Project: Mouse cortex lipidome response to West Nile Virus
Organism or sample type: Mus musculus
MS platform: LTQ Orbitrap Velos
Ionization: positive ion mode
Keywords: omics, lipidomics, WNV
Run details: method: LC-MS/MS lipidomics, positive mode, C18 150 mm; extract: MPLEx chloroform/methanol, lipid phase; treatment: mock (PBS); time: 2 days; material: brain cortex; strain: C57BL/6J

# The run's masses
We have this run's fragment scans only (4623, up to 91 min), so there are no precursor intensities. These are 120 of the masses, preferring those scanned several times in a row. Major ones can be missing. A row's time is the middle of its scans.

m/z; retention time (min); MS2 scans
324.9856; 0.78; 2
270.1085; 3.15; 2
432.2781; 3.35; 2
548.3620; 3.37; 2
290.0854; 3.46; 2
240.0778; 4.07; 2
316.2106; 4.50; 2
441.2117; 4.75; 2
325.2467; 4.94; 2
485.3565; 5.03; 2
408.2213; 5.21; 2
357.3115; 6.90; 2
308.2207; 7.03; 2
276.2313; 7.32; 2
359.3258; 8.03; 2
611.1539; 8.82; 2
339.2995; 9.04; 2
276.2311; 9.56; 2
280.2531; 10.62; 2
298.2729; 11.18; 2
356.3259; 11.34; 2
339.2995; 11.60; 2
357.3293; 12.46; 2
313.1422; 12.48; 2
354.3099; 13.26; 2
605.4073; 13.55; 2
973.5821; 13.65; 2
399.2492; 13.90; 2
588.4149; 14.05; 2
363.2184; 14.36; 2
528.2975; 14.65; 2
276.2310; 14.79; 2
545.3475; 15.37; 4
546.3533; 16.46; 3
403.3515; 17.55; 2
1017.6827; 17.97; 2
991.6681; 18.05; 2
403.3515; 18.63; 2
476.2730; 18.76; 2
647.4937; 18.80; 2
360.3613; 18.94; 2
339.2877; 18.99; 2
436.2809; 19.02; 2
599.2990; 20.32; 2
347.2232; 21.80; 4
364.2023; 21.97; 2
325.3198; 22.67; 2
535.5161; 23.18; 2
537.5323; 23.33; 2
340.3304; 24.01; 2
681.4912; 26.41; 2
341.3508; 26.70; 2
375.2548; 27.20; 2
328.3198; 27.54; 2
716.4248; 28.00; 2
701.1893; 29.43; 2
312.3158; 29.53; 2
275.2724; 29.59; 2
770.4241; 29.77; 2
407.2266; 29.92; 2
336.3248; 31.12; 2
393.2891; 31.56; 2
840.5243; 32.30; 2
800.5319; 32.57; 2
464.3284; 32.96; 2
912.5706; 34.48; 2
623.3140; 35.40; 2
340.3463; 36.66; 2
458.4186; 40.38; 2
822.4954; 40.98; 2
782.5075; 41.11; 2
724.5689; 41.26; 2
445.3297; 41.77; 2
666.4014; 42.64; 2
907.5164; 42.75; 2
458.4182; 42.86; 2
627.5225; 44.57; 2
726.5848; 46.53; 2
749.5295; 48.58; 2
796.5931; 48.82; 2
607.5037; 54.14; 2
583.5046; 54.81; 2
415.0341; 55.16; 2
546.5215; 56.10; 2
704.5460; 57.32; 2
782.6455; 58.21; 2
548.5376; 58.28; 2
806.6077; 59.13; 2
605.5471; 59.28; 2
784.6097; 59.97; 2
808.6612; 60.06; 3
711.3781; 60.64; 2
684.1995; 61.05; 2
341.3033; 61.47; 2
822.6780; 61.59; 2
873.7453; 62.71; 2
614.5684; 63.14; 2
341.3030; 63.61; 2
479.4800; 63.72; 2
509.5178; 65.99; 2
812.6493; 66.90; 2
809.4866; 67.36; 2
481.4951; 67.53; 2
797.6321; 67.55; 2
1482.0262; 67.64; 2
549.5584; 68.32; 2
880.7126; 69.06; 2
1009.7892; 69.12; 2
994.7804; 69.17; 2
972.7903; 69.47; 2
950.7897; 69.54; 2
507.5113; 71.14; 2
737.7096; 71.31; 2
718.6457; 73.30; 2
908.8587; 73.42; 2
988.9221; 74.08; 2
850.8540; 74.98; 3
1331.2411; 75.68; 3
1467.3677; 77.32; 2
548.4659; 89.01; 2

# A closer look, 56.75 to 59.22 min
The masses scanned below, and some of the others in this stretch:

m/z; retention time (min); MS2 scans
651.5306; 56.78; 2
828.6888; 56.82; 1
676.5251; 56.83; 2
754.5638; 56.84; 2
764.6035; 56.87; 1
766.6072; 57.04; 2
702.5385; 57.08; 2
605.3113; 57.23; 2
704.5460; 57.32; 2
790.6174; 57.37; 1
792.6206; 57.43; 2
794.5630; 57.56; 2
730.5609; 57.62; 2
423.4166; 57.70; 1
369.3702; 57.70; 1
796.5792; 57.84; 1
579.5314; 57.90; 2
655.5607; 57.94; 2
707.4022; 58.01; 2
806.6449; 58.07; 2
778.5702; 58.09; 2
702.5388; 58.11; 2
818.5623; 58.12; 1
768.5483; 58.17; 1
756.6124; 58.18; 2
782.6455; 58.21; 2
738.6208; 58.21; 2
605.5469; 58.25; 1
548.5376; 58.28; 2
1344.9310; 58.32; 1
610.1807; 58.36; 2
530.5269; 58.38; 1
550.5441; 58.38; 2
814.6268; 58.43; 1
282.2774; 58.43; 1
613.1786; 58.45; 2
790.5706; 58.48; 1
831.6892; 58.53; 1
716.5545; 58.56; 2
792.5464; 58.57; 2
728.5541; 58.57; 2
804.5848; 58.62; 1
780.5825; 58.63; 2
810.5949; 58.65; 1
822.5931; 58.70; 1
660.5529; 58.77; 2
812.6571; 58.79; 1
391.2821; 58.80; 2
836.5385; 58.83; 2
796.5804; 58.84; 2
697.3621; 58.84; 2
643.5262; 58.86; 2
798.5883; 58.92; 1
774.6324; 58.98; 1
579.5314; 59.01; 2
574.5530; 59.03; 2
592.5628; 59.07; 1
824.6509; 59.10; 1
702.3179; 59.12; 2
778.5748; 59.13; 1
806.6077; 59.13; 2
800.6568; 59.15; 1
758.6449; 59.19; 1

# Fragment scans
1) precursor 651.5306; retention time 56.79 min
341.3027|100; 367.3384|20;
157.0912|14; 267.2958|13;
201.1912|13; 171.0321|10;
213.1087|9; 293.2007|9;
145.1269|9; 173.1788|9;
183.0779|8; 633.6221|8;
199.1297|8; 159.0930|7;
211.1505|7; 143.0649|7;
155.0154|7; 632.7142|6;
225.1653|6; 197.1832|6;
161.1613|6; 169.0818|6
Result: Likely formula C43H72O5 ([M+H-H2O]+, ion C43H71O4+). (p = 0.88). Class: Glycerolipids. A better scan would help confirm this.
Peak formulas, by exact mass: 341.3027 C21H41O3+

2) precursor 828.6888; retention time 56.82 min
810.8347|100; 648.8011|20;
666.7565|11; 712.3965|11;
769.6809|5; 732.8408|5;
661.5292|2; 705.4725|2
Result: Best ion formula, uncertain: C48H94NO9+. A better scan would help confirm this. Much of the strong signal is not assigned to this ion.

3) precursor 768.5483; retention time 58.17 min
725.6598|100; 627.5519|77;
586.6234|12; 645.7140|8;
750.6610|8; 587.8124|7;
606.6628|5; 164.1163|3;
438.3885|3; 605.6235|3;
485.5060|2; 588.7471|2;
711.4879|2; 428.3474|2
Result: Ion formula C41H80NNaO8P+; adduct and structure open. A better scan would help confirm this. Much of the strong signal is not assigned to this ion.

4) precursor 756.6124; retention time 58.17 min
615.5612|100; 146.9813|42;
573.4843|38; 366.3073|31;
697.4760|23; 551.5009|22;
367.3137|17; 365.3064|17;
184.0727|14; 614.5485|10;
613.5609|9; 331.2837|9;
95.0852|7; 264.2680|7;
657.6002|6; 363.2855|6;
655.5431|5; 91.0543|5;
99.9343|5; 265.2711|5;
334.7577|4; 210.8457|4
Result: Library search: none. No formula scored well. By mass alone: 95.0852 C7H11+, 91.0543 C7H7+.

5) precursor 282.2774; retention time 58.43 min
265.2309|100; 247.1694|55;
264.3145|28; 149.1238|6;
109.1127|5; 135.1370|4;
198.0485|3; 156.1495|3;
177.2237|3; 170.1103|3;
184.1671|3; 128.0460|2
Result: Best ion formula, uncertain: C18H36NO+. A better scan would help confirm this. Much of the strong signal is not assigned to this ion.

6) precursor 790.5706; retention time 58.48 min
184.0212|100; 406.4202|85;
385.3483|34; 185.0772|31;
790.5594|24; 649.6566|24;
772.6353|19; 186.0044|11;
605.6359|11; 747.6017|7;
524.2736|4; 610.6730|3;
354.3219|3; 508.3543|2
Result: Best ion formula, uncertain: C46H81NO7P+.

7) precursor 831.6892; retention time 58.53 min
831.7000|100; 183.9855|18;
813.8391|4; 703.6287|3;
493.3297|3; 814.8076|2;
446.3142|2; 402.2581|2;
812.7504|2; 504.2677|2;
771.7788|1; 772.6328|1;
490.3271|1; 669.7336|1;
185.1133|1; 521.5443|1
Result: Best ion formula, uncertain: C47H96N2O7P+. A better scan would help confirm this.

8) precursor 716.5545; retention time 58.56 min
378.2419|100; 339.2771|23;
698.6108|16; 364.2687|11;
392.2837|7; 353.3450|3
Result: Ion formula C40H79NO7P+; adduct and structure open. A better scan would help confirm this.

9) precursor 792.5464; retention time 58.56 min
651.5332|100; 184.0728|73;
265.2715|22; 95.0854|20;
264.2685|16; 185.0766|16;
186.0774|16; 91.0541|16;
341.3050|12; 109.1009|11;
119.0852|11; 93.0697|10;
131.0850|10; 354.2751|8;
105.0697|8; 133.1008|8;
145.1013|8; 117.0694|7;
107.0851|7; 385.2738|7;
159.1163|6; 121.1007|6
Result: Ion formula C45H79NO8P+; adduct and structure open. (p = 0.93). Class: Glycerophospholipids. A better scan would help confirm this.
Peak formulas, by exact mass: 91.0541 C7H7+; 93.0697 C7H9+; 95.0854 C7H11+; 105.0697 C8H9+; 107.0851 C8H11+; 109.1009 C8H13+; 117.0694 C9H9+; 119.0852 C9H11+; 121.1007 C9H13+; 131.0850 C10H11+; 133.1008 C10H13+; 145.1013 C11H13+; 159.1163 C12H15+; 184.0728 C5H15NO4P+; 264.2685 C18H34N+; 341.3050 C21H41O3+; 354.2751 C17H41NO4P+; 385.2738 C25H37O3+; 651.5332 C43H71O4+

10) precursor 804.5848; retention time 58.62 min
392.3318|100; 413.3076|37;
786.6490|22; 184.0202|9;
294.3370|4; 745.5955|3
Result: Best ion formula, uncertain: C47H83NO7P+. (p = 0.72).
Peak formulas, by exact mass: 392.3318 C28H42N+; 413.3076 C30H39N+•

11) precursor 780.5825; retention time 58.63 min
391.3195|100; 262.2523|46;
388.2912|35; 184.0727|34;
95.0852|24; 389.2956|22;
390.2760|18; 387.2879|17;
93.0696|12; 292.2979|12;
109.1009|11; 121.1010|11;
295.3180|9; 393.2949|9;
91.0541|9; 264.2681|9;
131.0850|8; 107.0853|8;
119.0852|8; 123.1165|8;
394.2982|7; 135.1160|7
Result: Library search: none. No formula scored well. By mass alone: 135.1160 C10H15+, 131.0850 C10H11+, 123.1165 C9H15+, 121.1010 C9H13+, 119.0852 C9H11+, 109.1009 C8H13+, 107.0853 C8H11+, 95.0852 C7H11+, 93.0696 C7H9+, 91.0541 C7H7+.

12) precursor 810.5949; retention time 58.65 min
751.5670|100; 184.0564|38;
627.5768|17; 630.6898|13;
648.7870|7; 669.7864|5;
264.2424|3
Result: Best ion formula, uncertain: C46H85NO8P+. A better scan would help confirm this.

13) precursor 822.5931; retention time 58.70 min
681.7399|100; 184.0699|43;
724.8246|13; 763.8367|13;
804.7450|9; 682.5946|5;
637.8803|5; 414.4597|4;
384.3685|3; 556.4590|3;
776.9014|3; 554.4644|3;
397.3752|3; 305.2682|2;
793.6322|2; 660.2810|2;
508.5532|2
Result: Best ion formula, uncertain: C47H85NO8P+. A better scan would help confirm this.

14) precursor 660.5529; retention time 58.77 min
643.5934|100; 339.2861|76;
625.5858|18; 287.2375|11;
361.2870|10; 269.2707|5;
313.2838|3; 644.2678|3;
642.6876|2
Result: Ion formula C41H74NO5+; adduct and structure open. A better scan would help confirm this. Much of the strong signal is not assigned to this ion.

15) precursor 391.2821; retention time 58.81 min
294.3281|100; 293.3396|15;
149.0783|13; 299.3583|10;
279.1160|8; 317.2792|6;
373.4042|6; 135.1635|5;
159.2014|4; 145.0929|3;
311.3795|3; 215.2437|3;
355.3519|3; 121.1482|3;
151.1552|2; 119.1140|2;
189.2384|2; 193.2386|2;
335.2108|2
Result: Best ion formula, uncertain: C24H39O4+. A better scan would help confirm this. Much of the strong signal is not assigned to this ion.

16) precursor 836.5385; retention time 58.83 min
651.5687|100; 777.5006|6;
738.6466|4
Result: Ion formula C46H79NO10P+; adduct and structure open. (p = 0.98). Class: Glycerophospholipids. A better scan would help confirm this.
Peak formulas, by exact mass: 651.5687 C44H75O3+

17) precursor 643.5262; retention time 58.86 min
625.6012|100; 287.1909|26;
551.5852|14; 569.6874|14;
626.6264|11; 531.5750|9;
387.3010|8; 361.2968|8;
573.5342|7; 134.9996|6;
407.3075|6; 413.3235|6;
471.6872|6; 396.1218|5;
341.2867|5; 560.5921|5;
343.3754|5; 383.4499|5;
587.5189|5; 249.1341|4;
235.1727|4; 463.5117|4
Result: Ion formula C41H71O5+; adduct and structure open. A better scan would help confirm this. Much of the strong signal is not assigned to this ion.

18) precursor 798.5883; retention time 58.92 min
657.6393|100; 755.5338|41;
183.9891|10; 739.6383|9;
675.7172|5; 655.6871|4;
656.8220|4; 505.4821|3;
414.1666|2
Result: Best ion formula, uncertain: C45H83NO8P+. What was isolated is the M+2 isotope of that ion. (p = 0.63)

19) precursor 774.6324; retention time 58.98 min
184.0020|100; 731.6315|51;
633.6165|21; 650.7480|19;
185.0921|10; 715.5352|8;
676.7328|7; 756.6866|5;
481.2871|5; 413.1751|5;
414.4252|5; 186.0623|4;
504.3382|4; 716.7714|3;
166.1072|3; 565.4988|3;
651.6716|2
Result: Best ion formula, uncertain: C44H89NO7P+.

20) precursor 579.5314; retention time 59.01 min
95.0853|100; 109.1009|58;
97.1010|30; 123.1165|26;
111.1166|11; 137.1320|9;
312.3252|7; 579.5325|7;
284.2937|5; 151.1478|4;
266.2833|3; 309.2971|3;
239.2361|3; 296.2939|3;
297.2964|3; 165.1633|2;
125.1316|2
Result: Best ion formula, uncertain: C37H71O4+.
Peak formulas, by exact mass: 95.0853 C7H11+; 97.1010 C7H13+; 109.1009 C8H13+; 111.1166 C8H15+; 123.1165 C9H15+; 137.1320 C10H17+; 579.5325 C37H71O4+ precursor

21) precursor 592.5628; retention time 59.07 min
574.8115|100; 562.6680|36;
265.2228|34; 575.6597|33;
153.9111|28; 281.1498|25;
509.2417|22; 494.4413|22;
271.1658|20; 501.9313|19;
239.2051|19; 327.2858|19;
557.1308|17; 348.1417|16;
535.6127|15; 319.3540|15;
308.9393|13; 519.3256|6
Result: Ion formula C38H74NO3+; adduct and structure open. A better scan would help confirm this. Much of the strong signal is not assigned to this ion.

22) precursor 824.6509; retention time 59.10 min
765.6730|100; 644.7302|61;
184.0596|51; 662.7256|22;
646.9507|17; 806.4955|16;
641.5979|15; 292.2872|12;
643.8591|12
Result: Best ion formula, uncertain: C48H91NO7P+. A better scan would help confirm this.

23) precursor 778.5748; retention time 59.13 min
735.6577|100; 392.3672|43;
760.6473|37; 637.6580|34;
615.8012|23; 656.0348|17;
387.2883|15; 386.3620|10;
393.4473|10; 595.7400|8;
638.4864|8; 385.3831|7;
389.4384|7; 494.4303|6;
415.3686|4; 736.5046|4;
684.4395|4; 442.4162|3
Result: Best ion formula, uncertain: C45H81NO7P+. A better scan would help confirm this. Much of the strong signal is not assigned to this ion.

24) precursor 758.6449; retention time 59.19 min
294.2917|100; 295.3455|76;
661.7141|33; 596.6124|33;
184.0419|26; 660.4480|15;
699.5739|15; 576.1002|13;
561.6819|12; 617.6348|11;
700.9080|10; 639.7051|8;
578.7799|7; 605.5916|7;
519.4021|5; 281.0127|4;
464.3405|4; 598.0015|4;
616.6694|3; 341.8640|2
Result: Best ion formula, uncertain: C44H88NO8+. A better scan would help confirm this.

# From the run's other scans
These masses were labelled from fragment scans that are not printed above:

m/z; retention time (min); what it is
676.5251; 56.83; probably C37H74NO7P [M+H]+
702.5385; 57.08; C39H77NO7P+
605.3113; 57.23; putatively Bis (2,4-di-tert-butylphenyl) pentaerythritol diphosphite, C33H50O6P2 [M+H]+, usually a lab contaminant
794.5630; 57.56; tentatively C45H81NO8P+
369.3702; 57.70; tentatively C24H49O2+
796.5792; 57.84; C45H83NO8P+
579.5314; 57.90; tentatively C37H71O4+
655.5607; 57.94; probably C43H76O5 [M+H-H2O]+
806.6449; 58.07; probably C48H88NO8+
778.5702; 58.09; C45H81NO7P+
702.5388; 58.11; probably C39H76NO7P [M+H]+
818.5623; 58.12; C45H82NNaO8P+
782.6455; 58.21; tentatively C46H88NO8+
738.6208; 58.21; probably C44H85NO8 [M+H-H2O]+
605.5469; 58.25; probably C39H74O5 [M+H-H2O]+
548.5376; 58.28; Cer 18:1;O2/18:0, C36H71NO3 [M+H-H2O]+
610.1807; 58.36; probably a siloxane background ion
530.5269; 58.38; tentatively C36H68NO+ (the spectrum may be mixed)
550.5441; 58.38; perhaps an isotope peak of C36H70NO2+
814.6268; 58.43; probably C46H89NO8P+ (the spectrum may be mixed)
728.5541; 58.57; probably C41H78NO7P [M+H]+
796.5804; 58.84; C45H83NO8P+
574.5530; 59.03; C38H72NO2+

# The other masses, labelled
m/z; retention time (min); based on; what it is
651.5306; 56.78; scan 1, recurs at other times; probably C43H72O5 [M+H-H2O]+ (perhaps background, or a peak's tail)
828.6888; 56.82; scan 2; tentatively C48H94NO9+ (the spectrum may be mixed)
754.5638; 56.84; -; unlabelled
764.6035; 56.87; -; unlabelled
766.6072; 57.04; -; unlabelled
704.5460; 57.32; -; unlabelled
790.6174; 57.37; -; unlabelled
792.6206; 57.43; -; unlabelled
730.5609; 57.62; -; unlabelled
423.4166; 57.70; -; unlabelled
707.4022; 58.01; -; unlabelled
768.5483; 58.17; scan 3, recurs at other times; probably C41H80NNaO8P+ (the spectrum may be mixed) (perhaps background, or a peak's tail)
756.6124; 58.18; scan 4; unlabelled
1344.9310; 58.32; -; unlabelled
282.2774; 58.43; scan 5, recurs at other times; tentatively C18H36NO+ (the spectrum may be mixed) (perhaps background, or a peak's tail)
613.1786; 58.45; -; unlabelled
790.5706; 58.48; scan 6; tentatively C46H81NO7P+
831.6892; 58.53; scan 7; tentatively C47H96N2O7P+
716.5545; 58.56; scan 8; probably C40H79NO7P+
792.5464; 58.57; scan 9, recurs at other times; probably C45H79NO8P+ (perhaps background, or a peak's tail)
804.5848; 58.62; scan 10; tentatively C47H83NO7P+
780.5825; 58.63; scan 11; unlabelled
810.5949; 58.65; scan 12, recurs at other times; tentatively C46H85NO8P+ (perhaps background, or a peak's tail)
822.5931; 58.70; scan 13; tentatively C47H85NO8P+
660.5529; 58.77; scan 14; probably C41H74NO5+ (the spectrum may be mixed)
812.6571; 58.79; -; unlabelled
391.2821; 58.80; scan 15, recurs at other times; tentatively C24H39O4+ (the spectrum may be mixed) (perhaps background, or a peak's tail)
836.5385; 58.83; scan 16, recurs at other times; probably C46H79NO10P+ (perhaps background, or a peak's tail)
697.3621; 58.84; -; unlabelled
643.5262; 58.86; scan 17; probably C41H71O5+ (the spectrum may be mixed)
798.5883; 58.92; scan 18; perhaps an isotope peak of C45H83NO8P+
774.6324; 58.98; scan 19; tentatively C44H89NO7P+
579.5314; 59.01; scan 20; tentatively C37H71O4+
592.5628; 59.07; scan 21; probably C38H74NO3+ (the spectrum may be mixed)
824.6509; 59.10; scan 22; tentatively C48H91NO7P+
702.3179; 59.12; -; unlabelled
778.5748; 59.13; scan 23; tentatively C45H81NO7P+ (the spectrum may be mixed)
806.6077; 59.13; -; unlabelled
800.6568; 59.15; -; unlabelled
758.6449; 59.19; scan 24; tentatively C44H88NO8+